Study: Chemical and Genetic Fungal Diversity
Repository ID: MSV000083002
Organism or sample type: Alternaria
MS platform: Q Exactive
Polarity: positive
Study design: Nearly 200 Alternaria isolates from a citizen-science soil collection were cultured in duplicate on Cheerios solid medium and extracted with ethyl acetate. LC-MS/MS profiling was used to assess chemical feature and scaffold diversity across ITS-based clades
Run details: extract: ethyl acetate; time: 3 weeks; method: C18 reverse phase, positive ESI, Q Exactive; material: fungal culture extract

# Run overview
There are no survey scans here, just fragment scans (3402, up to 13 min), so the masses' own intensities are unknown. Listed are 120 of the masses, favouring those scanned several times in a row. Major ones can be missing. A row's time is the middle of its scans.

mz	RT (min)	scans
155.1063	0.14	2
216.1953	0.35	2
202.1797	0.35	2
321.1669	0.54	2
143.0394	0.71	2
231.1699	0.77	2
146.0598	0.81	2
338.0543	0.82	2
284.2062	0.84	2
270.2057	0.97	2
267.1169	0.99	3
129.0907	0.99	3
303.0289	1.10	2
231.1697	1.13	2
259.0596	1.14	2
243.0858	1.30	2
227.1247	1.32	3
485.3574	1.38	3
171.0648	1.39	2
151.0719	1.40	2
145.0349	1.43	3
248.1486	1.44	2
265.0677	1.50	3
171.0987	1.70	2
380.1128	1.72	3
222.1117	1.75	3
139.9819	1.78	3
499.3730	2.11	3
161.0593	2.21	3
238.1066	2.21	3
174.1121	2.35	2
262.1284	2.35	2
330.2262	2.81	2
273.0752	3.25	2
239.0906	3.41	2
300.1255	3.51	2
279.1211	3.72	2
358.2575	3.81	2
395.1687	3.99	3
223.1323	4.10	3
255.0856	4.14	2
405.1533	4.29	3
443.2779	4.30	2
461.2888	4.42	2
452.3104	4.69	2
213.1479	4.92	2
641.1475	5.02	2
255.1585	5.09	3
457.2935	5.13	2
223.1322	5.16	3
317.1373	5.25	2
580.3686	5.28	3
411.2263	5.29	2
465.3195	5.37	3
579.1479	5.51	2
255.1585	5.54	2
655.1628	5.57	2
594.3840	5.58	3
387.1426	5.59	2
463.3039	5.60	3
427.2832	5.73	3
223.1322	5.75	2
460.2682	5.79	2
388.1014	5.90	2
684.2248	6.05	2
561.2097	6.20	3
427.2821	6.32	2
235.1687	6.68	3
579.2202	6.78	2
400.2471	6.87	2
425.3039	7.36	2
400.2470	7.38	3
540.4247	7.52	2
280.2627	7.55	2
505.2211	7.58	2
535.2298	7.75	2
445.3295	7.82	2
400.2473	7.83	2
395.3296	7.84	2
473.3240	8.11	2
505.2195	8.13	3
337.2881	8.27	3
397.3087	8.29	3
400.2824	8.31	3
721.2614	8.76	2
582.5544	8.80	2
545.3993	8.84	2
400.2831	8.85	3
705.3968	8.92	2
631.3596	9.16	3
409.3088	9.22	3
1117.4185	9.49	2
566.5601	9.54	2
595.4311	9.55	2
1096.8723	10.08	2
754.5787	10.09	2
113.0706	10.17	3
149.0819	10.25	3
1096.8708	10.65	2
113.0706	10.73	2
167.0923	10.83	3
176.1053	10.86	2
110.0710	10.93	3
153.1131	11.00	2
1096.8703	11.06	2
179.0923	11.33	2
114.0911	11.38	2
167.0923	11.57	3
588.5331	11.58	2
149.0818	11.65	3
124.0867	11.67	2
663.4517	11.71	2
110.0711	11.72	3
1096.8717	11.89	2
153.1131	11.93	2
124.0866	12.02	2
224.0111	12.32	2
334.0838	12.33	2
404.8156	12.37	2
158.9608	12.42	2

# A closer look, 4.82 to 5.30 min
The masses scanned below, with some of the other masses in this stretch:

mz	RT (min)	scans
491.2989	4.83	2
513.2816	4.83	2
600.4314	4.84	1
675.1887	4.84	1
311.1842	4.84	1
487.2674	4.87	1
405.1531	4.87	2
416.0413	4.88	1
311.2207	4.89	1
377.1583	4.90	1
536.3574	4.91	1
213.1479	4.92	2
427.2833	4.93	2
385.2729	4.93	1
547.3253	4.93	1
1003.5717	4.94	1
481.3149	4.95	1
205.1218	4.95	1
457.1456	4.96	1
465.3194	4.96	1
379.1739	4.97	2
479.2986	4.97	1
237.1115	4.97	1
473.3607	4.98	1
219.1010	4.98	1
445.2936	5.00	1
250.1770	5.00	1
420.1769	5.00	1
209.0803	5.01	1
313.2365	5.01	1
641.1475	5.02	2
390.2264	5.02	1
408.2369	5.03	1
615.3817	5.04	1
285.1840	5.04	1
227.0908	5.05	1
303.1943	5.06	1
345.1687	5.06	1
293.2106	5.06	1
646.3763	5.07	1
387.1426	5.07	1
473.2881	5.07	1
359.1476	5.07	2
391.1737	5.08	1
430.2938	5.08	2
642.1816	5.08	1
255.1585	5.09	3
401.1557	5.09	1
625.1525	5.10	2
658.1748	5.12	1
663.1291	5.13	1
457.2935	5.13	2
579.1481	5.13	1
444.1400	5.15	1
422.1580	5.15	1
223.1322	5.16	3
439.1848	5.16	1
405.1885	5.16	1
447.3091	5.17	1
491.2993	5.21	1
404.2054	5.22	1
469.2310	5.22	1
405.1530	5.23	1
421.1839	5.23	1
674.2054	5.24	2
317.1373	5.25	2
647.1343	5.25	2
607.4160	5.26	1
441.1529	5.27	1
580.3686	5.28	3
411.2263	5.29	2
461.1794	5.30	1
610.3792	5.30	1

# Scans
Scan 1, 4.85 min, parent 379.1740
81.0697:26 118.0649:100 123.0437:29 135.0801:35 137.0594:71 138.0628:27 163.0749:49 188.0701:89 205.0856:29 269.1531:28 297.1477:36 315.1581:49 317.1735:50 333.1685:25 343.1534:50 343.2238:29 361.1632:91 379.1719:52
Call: Likely formula C20H26O7 ([M+H]+, ion C20H27O7+). (p = 0.92).
Peak assignments:
  379.1719: precursor
  361.1632: C20H25O6+
  343.1534: C20H23O5+
  333.1685: C19H25O5+
  317.1735: C19H25O4+
  315.1581: C19H23O4+
  297.1477: C19H21O3+
  269.1531: C18H21O2+
  205.0856: C12H13O3+
  163.0749: C10H11O2+
  137.0594: C8H9O2+
  135.0801: C9H11O+
  123.0437: C7H7O2+
  81.0697: C6H9+

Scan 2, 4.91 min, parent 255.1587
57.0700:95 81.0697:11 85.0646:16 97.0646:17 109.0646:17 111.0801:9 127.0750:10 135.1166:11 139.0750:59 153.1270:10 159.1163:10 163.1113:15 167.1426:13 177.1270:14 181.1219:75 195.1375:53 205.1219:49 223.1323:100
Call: Level 3: related to the [M+H]+ ion of Methyl jasmonate, CCC=CCC1C(=O)CCC1CC(=O)OC, with +CH2O (+30.0106 Da). Likely C14H22O4, observed as [M+H]+. The scaffold is a hypothesis.
Peak assignments:
  223.1323: C13H19O3+
  205.1219: C13H17O2+
  195.1375: C12H19O2+
  181.1219: C11H17O2+
  177.1270: C12H17O+
  163.1113: C11H15O+
  153.1270: C10H17O+
  139.0750: C8H11O2+
  127.0750: C7H11O2+
  111.0801: C7H11O+
  109.0646: C7H9O+
  97.0646: C6H9O+
  85.0646: C5H9O+
  81.0697: C6H9+
  57.0700: C4H9+

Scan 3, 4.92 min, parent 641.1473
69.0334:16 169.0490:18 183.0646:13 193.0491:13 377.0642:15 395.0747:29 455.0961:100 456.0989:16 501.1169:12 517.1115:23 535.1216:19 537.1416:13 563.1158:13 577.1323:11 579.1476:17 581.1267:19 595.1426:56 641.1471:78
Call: Best ion formula, uncertain: C31H29O15+. (p = 0.86).
Peak assignments:
  641.1471: precursor
  595.1426: C30H27O13+
  581.1267: C29H25O13+
  579.1476: C30H27O12+
  577.1323: C30H25O12+
  563.1158: C29H23O12+
  535.1216: C28H23O11+
  517.1115: C28H21O10+
  501.1169: C28H21O9+
  455.0961: C23H19O10+
  395.0747: C21H15O8+
  377.0642: C21H13O7+
  193.0491: C10H9O4+
  183.0646: C9H11O4+
  169.0490: C8H9O4+
  69.0334: C4H5O+

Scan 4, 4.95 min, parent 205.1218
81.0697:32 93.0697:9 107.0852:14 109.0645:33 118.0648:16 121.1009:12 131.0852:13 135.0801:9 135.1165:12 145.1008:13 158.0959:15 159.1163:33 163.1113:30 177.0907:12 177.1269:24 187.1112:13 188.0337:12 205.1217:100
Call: The ion is C13H17O2+. (p = 1.00).
Peak assignments:
  205.1217: precursor
  187.1112: C13H15O+
  177.1269: C12H17O+
  177.0907: C11H13O2+
  163.1113: C11H15O+
  159.1163: C12H15+
  145.1008: C11H13+
  135.1165: C10H15+
  135.0801: C9H11O+
  131.0852: C10H11+
  121.1009: C9H13+
  109.0645: C7H9O+
  107.0852: C8H11+
  93.0697: C7H9+
  81.0697: C6H9+

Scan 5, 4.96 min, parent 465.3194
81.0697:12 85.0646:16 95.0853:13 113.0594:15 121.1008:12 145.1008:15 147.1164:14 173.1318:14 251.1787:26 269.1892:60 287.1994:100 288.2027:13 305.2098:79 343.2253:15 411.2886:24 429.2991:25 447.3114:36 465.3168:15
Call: Likely formula C27H44O6 ([M+H]+, ion C27H45O6+). (p = 0.96). Likely class: Steroids and steroid derivatives.
Peak assignments:
  465.3168: precursor
  429.2991: C27H41O4+
  411.2886: C27H39O3+
  305.2098: C19H29O3+
  287.1994: C19H27O2+
  251.1787: C19H23+
  173.1318: C13H17+
  147.1164: C11H15+
  145.1008: C11H13+
  121.1008: C9H13+
  113.0594: C6H9O2+
  95.0853: C7H11+
  85.0646: C5H9O+
  81.0697: C6H9+

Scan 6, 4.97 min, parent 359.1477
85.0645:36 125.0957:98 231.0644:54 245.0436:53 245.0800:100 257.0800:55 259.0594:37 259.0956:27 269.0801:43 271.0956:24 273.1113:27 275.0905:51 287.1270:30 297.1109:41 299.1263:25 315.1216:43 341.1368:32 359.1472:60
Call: The ion is C20H23O6+. (p = 1.00).
Peak assignments:
  359.1472: precursor
  341.1368: C20H21O5+
  315.1216: C18H19O5+
  299.1263: C18H19O4+
  297.1109: C18H17O4+
  287.1270: C17H19O4+
  275.0905: C15H15O5+
  273.1113: C16H17O4+
  271.0956: C16H15O4+
  269.0801: C16H13O4+
  259.0956: C15H15O4+
  259.0594: C14H11O5+
  257.0800: C15H13O4+
  245.0800: C14H13O4+
  245.0436: C13H9O5+
  231.0644: C13H11O4+
  125.0957: C8H13O+
  85.0645: C5H9O+

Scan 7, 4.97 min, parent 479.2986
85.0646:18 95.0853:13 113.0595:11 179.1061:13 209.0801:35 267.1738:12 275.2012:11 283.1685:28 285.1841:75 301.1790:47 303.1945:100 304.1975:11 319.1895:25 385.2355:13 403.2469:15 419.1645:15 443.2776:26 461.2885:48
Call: The ion is C27H43O7+. (p = 0.99).
Peak assignments:
  461.2885: C27H41O6+
  443.2776: C27H39O5+
  403.2469: C24H35O5+
  385.2355: C24H33O4+
  319.1895: C19H27O4+
  303.1945: C19H27O3+
  301.1790: C19H25O3+
  285.1841: C19H25O2+
  209.0801: C11H13O4+
  179.1061: C11H15O2+
  113.0595: C6H9O2+
  95.0853: C7H11+
  85.0646: C5H9O+
Structure candidates for C27H42O7 [M+H]+, most likely first:
  CC(C(O)CCC(C)(O)C=O)C1CCC2(O)C3=CC(=O)C4CC(O)C(O)CC4(C)C3CCC12C (0.07)
  C=C(CO)CCC(O)C(C)(O)C1CCC2(O)C3=CC(=O)C4CC(O)C(O)CC4(C)C3CCC12C (0.07)
  other (0.86)

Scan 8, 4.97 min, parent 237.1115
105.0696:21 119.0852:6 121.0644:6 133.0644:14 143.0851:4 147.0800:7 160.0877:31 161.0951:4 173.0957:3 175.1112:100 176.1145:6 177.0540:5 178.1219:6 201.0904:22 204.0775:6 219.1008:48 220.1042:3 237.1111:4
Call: Likely formula C13H16O4 ([M+H]+, ion C13H17O4+). (p = 0.99).
Peak assignments:
  237.1111: precursor
  219.1008: C13H15O3+
  201.0904: C13H13O2+
  177.0540: C10H9O3+
  175.1112: C12H15O+
  160.0877: C11H12O+•
  147.0800: C10H11O+
  143.0851: C11H11+
  133.0644: C9H9O+
  121.0644: C8H9O+
  119.0852: C9H11+
  105.0696: C8H9+

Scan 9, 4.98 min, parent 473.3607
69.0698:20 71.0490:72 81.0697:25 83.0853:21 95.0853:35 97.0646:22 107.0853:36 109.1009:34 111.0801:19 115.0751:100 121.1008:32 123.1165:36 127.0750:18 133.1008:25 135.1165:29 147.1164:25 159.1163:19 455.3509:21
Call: The ion is C30H49O4+. (p = 1.00).
Peak assignments:
  455.3509: C30H47O3+
  159.1163: C12H15+
  147.1164: C11H15+
  135.1165: C10H15+
  133.1008: C10H13+
  127.0750: C7H11O2+
  123.1165: C9H15+
  121.1008: C9H13+
  115.0751: C6H11O2+
  111.0801: C7H11O+
  109.1009: C8H13+
  107.0853: C8H11+
  97.0646: C6H9O+
  95.0853: C7H11+
  83.0853: C6H11+
  81.0697: C6H9+
  71.0490: C4H7O+
  69.0698: C5H9+

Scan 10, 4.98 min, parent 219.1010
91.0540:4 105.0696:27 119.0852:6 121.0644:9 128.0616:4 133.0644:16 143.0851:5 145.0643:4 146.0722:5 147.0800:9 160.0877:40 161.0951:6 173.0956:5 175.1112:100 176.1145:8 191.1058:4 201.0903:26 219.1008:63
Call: Comes out with scan 8, and together they fit one molecule, C13H16O4, as [M+H]+ there and [M+H-H2O]+ here. So this ion is probably C13H15O3+.
Peak assignments:
  219.1008: precursor
  201.0903: C13H13O2+
  175.1112: C12H15O+
  173.0956: C12H13O+
  161.0951: C11H13O+
  160.0877: C11H12O+•
  147.0800: C10H11O+
  145.0643: C10H9O+
  143.0851: C11H11+
  133.0644: C9H9O+
  121.0644: C8H9O+
  119.0852: C9H11+
  105.0696: C8H9+
  91.0540: C7H7+

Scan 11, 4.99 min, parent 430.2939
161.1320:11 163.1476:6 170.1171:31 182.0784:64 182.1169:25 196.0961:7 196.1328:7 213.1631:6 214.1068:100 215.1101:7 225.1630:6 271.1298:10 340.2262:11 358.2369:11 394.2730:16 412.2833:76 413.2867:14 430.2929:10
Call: Likely CCC(C)c1c(O)c(C(=O)C2C3C(C)CC(C)CC3C=CC2C2(C)OC2C)c(O)n1C (C26H39NO4, [M+H]+). (p = 0.73).
Peak assignments:
  430.2929: precursor
  412.2833: C26H38NO3+
  394.2730: C26H36NO2+
  358.2369: C22H32NO3+ from *C1C=CC2CC(C)CC(C)C2C1C(=O)c1c(O)c(C(C)CC)n(C)c1O
  340.2262: C22H30NO2+
  225.1630: C17H21+
  214.1068: C10H16NO4+
  213.1631: C16H21+
  196.1328: C11H18NO2+
  196.0961: C10H14NO3+ from *C(=O)c1c(O)c(C(C)CC)n(C)c1O
  182.1169: C10H16NO2+
  170.1171: C9H16NO2+ from *c1c(O)c(C(C)CC)n(C)c1O
  163.1476: C12H19+
  161.1320: C12H17+
Structure candidates for C26H39NO4 [M+H]+, most likely first:
  CCC(C)c1c(O)c(C(=O)C2C3C(C)CC(C)CC3C=CC2C2(C)OC2C)c(O)n1C (0.73)
  C=C(C(C)O)C1C=CC2CC(C)CC(C)C2C1C(O)=C1C(=O)C(C(C)CC)N(C)C1=O (0.08)
  CC1=CC2CC(C)CC(C)C2C(C(=O)C2=C(O)C(C(C)C)N(C)C2=O)C1C1(C)OC1C (0.03)
  other (0.16)

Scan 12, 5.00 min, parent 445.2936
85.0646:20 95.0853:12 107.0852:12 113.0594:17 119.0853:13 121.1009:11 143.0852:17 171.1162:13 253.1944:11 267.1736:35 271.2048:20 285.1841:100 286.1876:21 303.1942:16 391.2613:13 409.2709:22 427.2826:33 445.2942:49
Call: The ion is C27H41O5+. (p = 1.00). Likely class: Steroids and steroid derivatives.
Peak assignments:
  445.2942: precursor
  427.2826: C27H39O4+
  391.2613: C27H35O2+
  303.1942: C19H27O3+
  285.1841: C19H25O2+
  271.2048: C19H27O+
  267.1736: C19H23O+
  253.1944: C19H25+
  171.1162: C13H15+
  143.0852: C11H11+
  121.1009: C9H13+
  119.0853: C9H11+
  113.0594: C6H9O2+
  107.0852: C8H11+
  95.0853: C7H11+
  85.0646: C5H9O+

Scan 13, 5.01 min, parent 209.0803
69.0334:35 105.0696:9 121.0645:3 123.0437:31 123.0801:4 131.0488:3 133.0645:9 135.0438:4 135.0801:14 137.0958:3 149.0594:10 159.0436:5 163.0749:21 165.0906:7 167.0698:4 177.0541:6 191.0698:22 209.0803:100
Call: The ion is C11H13O4+. (p = 1.00).
Peak assignments:
  209.0803: precursor
  191.0698: C11H11O3+
  177.0541: C10H9O3+
  167.0698: C9H11O3+
  165.0906: C10H13O2+
  163.0749: C10H11O2+
  159.0436: C10H7O2+
  149.0594: C9H9O2+
  137.0958: C9H13O+
  135.0801: C9H11O+
  135.0438: C8H7O2+
  133.0645: C9H9O+
  131.0488: C9H7O+
  123.0801: C8H11O+
  123.0437: C7H7O2+
  121.0645: C8H9O+
  105.0696: C8H9+
  69.0334: C4H5O+

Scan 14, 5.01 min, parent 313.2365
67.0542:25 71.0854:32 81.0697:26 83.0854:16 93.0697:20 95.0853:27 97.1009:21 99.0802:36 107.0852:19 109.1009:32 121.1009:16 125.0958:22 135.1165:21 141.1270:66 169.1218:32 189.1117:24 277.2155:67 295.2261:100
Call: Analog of FA 18:2;O; mass difference +15.9949, +O. So [M+H]+ of C18H32O4. The link is tentative.
Peak assignments:
  295.2261: C18H31O3+
  277.2155: C18H29O2+
  169.1218: C10H17O2+
  135.1165: C10H15+
  125.0958: C8H13O+
  121.1009: C9H13+
  109.1009: C8H13+
  107.0852: C8H11+
  99.0802: C6H11O+
  97.1009: C7H13+
  95.0853: C7H11+
  93.0697: C7H9+
  83.0854: C6H11+
  81.0697: C6H9+
  71.0854: C5H11+
  67.0542: C5H7+

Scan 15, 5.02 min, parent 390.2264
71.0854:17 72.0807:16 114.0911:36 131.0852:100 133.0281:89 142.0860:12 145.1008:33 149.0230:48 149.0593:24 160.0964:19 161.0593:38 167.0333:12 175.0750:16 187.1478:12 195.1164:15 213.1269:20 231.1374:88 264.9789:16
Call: The ion is C22H32NO5+. (p = 1.00). Likely class: Naphthofurans.
Peak assignments:
  231.1374: C15H19O2+
  213.1269: C15H17O+
  195.1164: C15H15+
  187.1478: C14H19+
  175.0750: C11H11O2+
  167.0333: C8H7O4+
  161.0593: C10H9O2+
  160.0964: C7H14NO3+
  149.0593: C9H9O2+
  149.0230: C8H5O3+
  145.1008: C11H13+
  142.0860: C7H12NO2+
  133.0281: C8H5O2+
  131.0852: C10H11+
  114.0911: C6H12NO+
  72.0807: C4H10N+
  71.0854: C5H11+

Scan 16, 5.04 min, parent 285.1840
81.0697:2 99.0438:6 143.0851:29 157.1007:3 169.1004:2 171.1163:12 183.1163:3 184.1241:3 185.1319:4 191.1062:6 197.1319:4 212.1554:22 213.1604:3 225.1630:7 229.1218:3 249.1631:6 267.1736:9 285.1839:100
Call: The ion is C19H25O2+. (p = 0.96).
Peak assignments:
  285.1839: precursor
  267.1736: C19H23O+
  249.1631: C19H21+
  229.1218: C15H17O2+
  225.1630: C17H21+
  212.1554: C16H20+•
  197.1319: C15H17+
  191.1062: C12H15O2+
  185.1319: C14H17+
  183.1163: C14H15+
  171.1163: C13H15+
  169.1004: C13H13+
  157.1007: C12H13+
  143.0851: C11H11+
  99.0438: C5H7O2+
  81.0697: C6H9+

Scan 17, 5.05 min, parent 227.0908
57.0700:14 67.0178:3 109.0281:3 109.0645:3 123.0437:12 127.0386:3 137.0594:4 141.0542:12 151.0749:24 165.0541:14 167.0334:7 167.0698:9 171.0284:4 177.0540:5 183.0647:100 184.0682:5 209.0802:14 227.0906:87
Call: Likely formula C11H14O5 ([M+H]+, ion C11H15O5+). (p = 0.99).
Peak assignments:
  227.0906: precursor
  209.0802: C11H13O4+
  183.0647: C9H11O4+
  177.0540: C10H9O3+
  167.0698: C9H11O3+
  167.0334: C8H7O4+
  165.0541: C9H9O3+
  151.0749: C9H11O2+
  141.0542: C7H9O3+
  137.0594: C8H9O2+
  123.0437: C7H7O2+
  57.0700: C4H9+
Structure candidates for C11H14O5 [M+H]+, most likely first:
  pyrenocine B, COc1cc(=O)oc(C)c1C(=O)CC(C)O (0.21)
  Isochlamydosporol, COc1cc(=O)oc2c1C(O)OC(C)C2C (0.09)
  other (0.70)

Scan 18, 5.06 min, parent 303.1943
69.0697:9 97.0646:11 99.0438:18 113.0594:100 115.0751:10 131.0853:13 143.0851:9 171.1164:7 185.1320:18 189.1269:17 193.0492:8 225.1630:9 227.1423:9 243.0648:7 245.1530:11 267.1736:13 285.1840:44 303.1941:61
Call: The ion is C19H27O3+. (p = 1.00).
Peak assignments:
  303.1941: precursor
  285.1840: C19H25O2+
  267.1736: C19H23O+
  245.1530: C16H21O2+
  227.1423: C16H19O+
  225.1630: C17H21+
  189.1269: C13H17O+
  185.1320: C14H17+
  171.1164: C13H15+
  143.0851: C11H11+
  131.0853: C10H11+
  115.0751: C6H11O2+
  113.0594: C6H9O2+
  99.0438: C5H7O2+
  97.0646: C6H9O+
  69.0697: C5H9+

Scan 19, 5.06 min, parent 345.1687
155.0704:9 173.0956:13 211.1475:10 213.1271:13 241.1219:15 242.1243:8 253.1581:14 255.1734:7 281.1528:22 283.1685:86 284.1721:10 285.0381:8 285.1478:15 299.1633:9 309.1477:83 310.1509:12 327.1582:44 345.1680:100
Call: The ion is C20H25O5+. (p = 0.99).
Peak assignments:
  345.1680: precursor
  327.1582: C20H23O4+
  309.1477: C20H21O3+
  299.1633: C19H23O3+
  285.1478: C18H21O3+
  283.1685: C19H23O2+
  281.1528: C19H21O2+
  255.1734: C18H23O+
  253.1581: C18H21O+
  241.1219: C16H17O2+
  213.1271: C15H17O+
  211.1475: C16H19+
  173.0956: C12H13O+
  155.0704: C8H11O3+

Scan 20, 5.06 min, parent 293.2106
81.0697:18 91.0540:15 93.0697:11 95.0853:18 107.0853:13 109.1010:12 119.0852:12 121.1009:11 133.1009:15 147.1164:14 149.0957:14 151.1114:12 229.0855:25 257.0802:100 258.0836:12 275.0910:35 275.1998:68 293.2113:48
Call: The ion is C18H29O3+. (p = 0.98).
Peak assignments:
  293.2113: precursor
  275.1998: C18H27O2+
  151.1114: C10H15O+
  149.0957: C10H13O+
  147.1164: C11H15+
  133.1009: C10H13+
  121.1009: C9H13+
  119.0852: C9H11+
  109.1010: C8H13+
  107.0853: C8H11+
  95.0853: C7H11+
  93.0697: C7H9+
  91.0540: C7H7+
  81.0697: C6H9+

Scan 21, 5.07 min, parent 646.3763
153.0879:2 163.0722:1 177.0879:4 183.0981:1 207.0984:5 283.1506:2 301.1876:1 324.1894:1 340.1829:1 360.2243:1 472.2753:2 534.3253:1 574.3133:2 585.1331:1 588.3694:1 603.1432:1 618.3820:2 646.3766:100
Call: Best ion formula, uncertain: C31H53N5NaO8+. (p = 0.81).
Peak assignments:
  646.3766: precursor
  618.3820: C30H53N5NaO7+
  588.3694: C29H51N5NaO6+
  324.1894: C14H27N3NaO4+
  301.1876: C16H26N2NaO2+
  283.1506: C13H24NaO5+
  207.0984: C10H16NaO3+
  183.0981: C8H16NaO3+
  177.0879: C9H14NaO2+
  163.0722: C8H12NaO2+
  153.0879: C7H14NaO2+

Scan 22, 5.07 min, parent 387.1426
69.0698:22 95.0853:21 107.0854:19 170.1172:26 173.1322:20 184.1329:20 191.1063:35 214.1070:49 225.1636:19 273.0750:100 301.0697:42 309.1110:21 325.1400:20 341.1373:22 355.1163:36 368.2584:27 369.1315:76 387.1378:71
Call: Mass differences fit H2O to 369.1315, CH4O to 355.1163, CH2O2 to 341.1373. By mass alone: 173.1322 C13H17+, 170.1172 C9H16NO2+, 107.0854 C8H11+, 95.0853 C7H11+, 69.0698 C5H9+.

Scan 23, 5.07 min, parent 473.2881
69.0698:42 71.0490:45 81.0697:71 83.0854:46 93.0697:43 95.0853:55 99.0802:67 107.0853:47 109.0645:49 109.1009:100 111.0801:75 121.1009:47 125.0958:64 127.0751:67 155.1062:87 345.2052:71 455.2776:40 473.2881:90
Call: The ion is C28H41O6+. (p = 0.99).
Peak assignments:
  473.2881: precursor
  455.2776: C28H39O5+
  345.2052: C21H29O4+
  155.1062: C9H15O2+
  127.0751: C7H11O2+
  125.0958: C8H13O+
  121.1009: C9H13+
  111.0801: C7H11O+
  109.1009: C8H13+
  109.0645: C7H9O+
  107.0853: C8H11+
  99.0802: C6H11O+
  95.0853: C7H11+
  93.0697: C7H9+
  83.0854: C6H11+
  81.0697: C6H9+
  71.0490: C4H7O+
  69.0698: C5H9+

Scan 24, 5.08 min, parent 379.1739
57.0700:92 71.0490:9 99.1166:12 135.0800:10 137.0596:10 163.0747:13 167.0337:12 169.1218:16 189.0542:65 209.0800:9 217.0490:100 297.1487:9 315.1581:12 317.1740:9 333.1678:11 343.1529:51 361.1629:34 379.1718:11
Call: Likely formula C20H26O7 ([M+H]+, ion C20H27O7+). (p = 0.92).
Peak assignments:
  379.1718: precursor
  361.1629: C20H25O6+
  343.1529: C20H23O5+
  333.1678: C19H25O5+
  317.1740: C19H25O4+
  315.1581: C19H23O4+
  297.1487: C19H21O3+
  217.0490: C12H9O4+
  209.0800: C11H13O4+
  189.0542: C11H9O3+
  169.1218: C10H17O2+
  167.0337: C8H7O4+
  163.0747: C10H11O2+
  137.0596: C8H9O2+
  135.0800: C9H11O+
  99.1166: C7H15+
  71.0490: C4H7O+
  57.0700: C4H9+

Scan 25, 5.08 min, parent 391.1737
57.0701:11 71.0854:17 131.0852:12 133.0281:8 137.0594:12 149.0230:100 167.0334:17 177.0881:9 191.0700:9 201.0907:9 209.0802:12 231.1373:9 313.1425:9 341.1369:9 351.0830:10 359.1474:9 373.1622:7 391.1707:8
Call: Likely formula C21H26O7 ([M+H]+, ion C21H27O7+). (p = 1.00).
Peak assignments:
  391.1707: precursor
  373.1622: C21H25O6+
  359.1474: C20H23O6+
  341.1369: C20H21O5+
  313.1425: C19H21O4+
  231.1373: C15H19O2+
  209.0802: C11H13O4+
  201.0907: C13H13O2+
  191.0700: C11H11O3+
  167.0334: C8H7O4+
  149.0230: C8H5O3+
  137.0594: C8H9O2+
  133.0281: C8H5O2+
  131.0852: C10H11+
  71.0854: C5H11+
  57.0701: C4H9+
Structure candidates for C21H26O7 [M+H]+, most likely first:
  Salvinorin B, COC(=O)C1CC(O)C(=O)C2C1(C)CCC1C(=O)OC(c3ccoc3)CC12C (0.12)
  other (0.88)

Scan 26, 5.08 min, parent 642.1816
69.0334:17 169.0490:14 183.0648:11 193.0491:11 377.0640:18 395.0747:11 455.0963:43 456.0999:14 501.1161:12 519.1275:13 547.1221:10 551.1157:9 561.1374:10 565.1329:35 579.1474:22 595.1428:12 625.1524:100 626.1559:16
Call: By mass alone: 69.0334 C4H5O+. Ranked ion formulas (unconfirmed): C31H32NO14+ 0.41; C29H34F2NO11S+ 0.22.

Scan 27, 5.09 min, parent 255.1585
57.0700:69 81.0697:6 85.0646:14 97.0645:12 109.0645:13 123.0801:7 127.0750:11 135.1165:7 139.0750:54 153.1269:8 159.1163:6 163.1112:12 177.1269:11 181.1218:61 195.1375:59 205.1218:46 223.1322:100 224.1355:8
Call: Level 3: related to the [M+H]+ ion of Methyl jasmonate, CCC=CCC1C(=O)CCC1CC(=O)OC, with +CH2O (+30.0106 Da). That gives C14H22O4 ([M+H]+). The formula is firmer than the structure.
Peak assignments:
  223.1322: C13H19O3+
  205.1218: C13H17O2+
  195.1375: C12H19O2+
  181.1218: C11H17O2+
  177.1269: C12H17O+
  163.1112: C11H15O+
  153.1269: C10H17O+
  139.0750: C8H11O2+
  127.0750: C7H11O2+
  123.0801: C8H11O+
  109.0645: C7H9O+
  97.0645: C6H9O+
  85.0646: C5H9O+
  81.0697: C6H9+
  57.0700: C4H9+

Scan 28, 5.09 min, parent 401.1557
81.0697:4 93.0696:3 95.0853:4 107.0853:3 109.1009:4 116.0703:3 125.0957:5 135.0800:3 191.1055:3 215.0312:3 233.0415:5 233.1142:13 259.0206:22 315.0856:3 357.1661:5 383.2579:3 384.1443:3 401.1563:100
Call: Likely formula C20H26O7 ([M+Na]+, ion C20H26NaO7+). (p = 0.99).
Peak assignments:
  401.1563: precursor
  357.1661: C19H26NaO5+
  259.0206: C11H8NaO6+
  233.1142: C12H18NaO3+
  233.0415: C10H10NaO5+
  215.0312: C10H8NaO4+
  191.1055: C12H15O2+
  135.0800: C9H11O+
  125.0957: C8H13O+
  109.1009: C8H13+
  107.0853: C8H11+
  95.0853: C7H11+
  93.0696: C7H9+
  81.0697: C6H9+

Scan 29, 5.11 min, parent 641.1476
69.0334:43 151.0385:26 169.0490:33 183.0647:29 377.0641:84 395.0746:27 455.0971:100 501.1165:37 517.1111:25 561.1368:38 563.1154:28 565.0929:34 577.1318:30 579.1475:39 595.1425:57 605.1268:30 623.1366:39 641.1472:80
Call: Likely formula C31H28O15 ([M+H]+, ion C31H29O15+). (p = 0.96).
Peak assignments:
  641.1472: precursor
  623.1366: C31H27O14+
  605.1268: C31H25O13+
  595.1425: C30H27O13+
  579.1475: C30H27O12+
  577.1318: C30H25O12+
  563.1154: C29H23O12+
  561.1368: C30H25O11+
  517.1111: C28H21O10+
  501.1165: C28H21O9+
  455.0971: C23H19O10+
  395.0746: C21H15O8+
  377.0641: C21H13O7+
  183.0647: C9H11O4+
  169.0490: C8H9O4+
  151.0385: C8H7O3+
  69.0334: C4H5O+

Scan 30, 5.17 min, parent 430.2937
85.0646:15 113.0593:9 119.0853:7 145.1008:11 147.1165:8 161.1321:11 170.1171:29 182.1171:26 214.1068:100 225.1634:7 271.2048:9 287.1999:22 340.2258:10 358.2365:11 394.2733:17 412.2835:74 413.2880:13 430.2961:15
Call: [M+H]+ of C26H39NO4; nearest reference CCC(C)c1c(O)c(C(=O)C2C3C(C)CC(C)CC3C=CC2C2(C)OC2C)c(O)n1C, or a close isomer.
Peak assignments:
  430.2961: precursor
  412.2835: C26H38NO3+
  394.2733: C26H36NO2+
  358.2365: C22H32NO3+
  340.2258: C22H30NO2+
  225.1634: C17H21+
  214.1068: C10H16NO4+
  182.1171: C10H16NO2+
  170.1171: C9H16NO2+
  161.1321: C12H17+
  147.1165: C11H15+
  145.1008: C11H13+
  119.0853: C9H11+

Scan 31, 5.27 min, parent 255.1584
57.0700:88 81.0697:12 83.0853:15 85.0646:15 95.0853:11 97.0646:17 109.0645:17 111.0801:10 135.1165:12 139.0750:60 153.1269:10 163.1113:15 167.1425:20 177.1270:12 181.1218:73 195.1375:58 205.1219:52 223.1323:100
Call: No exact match. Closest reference: Methyl jasmonate, CCC=CCC1C(=O)CCC1CC(=O)OC ([M+H]+ 225.1485), shifted by +30.0106 (+CH2O). That gives C14H22O4 ([M+H]+). The link is tentative.
Peak assignments:
  223.1323: C13H19O3+
  205.1219: C13H17O2+
  195.1375: C12H19O2+
  181.1218: C11H17O2+
  177.1270: C12H17O+
  163.1113: C11H15O+
  153.1269: C10H17O+
  139.0750: C8H11O2+
  111.0801: C7H11O+
  109.0645: C7H9O+
  97.0646: C6H9O+
  95.0853: C7H11+
  85.0646: C5H9O+
  83.0853: C6H11+
  81.0697: C6H9+
  57.0700: C4H9+

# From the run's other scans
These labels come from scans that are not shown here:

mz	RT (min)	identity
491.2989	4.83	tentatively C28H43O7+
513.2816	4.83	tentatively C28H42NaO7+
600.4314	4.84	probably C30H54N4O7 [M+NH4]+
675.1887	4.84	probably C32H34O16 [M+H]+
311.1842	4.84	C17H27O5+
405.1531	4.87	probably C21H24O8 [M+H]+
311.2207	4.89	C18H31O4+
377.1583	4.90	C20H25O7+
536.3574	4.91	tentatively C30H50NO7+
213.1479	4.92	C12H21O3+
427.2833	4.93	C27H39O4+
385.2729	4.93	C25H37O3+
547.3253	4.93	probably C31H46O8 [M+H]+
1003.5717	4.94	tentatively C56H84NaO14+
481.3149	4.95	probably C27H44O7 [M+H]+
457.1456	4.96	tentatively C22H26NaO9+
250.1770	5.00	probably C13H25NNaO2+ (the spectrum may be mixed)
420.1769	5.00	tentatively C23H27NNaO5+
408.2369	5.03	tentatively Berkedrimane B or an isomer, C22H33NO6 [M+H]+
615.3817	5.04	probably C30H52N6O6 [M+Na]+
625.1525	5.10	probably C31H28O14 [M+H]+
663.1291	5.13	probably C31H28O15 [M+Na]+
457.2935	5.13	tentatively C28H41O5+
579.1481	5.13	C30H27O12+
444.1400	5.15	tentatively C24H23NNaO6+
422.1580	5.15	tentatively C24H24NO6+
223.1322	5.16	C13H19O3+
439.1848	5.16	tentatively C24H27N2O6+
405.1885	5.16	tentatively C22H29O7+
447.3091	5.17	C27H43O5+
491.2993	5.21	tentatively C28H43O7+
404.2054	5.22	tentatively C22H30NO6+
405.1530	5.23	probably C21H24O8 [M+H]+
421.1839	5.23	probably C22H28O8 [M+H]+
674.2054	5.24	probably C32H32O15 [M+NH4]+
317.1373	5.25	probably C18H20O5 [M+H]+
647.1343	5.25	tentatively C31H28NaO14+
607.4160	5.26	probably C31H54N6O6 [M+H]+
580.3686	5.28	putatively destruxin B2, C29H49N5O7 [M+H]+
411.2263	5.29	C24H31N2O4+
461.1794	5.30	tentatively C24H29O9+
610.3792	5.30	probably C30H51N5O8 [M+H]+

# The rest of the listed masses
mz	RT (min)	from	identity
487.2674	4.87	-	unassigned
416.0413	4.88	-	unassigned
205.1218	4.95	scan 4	C13H17O2+
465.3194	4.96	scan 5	probably C27H44O6 [M+H]+
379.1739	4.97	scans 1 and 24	probably C20H26O7 [M+H]+
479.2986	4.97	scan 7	C27H43O7+
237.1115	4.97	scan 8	probably C13H16O4 [M+H]+
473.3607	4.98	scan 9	C30H49O4+
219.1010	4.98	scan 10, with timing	probably [M+H-H2O]+ of the molecule that gives 237.1115 (C13H16O4)
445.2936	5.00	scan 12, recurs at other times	C27H41O5+ (perhaps background, or a peak's tail)
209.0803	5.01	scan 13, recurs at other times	C11H13O4+ (perhaps background, or a peak's tail)
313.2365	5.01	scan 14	probably C18H32O4 [M+H]+
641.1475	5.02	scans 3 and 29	probably C31H28O15 [M+H]+
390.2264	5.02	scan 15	C22H32NO5+
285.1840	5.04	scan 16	C19H25O2+
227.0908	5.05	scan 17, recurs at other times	probably C11H14O5 [M+H]+ (perhaps background, or a peak's tail)
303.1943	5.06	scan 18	C19H27O3+
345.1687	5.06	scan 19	C20H25O5+
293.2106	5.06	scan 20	C18H29O3+
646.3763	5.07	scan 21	tentatively C31H53N5NaO8+
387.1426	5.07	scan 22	unassigned
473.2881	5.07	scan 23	C28H41O6+
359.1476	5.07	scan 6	C20H23O6+
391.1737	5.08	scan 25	probably C21H26O7 [M+H]+
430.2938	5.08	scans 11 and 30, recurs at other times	likely CCC(C)c1c(O)c(C(=O)C2C3C(C)CC(C)CC3C=CC2C2(C)OC2C)c(O)n1C, C26H39NO4 [M+H]+ (perhaps background, or a peak's tail)
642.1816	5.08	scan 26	unassigned
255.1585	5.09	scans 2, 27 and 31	probably C14H22O4 [M+H]+
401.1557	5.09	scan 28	probably C20H26O7 [M+Na]+
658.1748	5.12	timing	probably [M+NH4]+ of the molecule that gives 663.1291 (C31H28O15)
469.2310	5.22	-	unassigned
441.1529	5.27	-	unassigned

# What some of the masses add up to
- At 4.97 min, 2 masses probably come from one molecule, C13H16O4: 237.1115 [M+H]+ and 219.1010 [M+H-H2O]+.
- At 5.13 min, 2 masses probably come from one molecule, C31H28O15: 663.1291 [M+Na]+ and 658.1748 [M+NH4]+.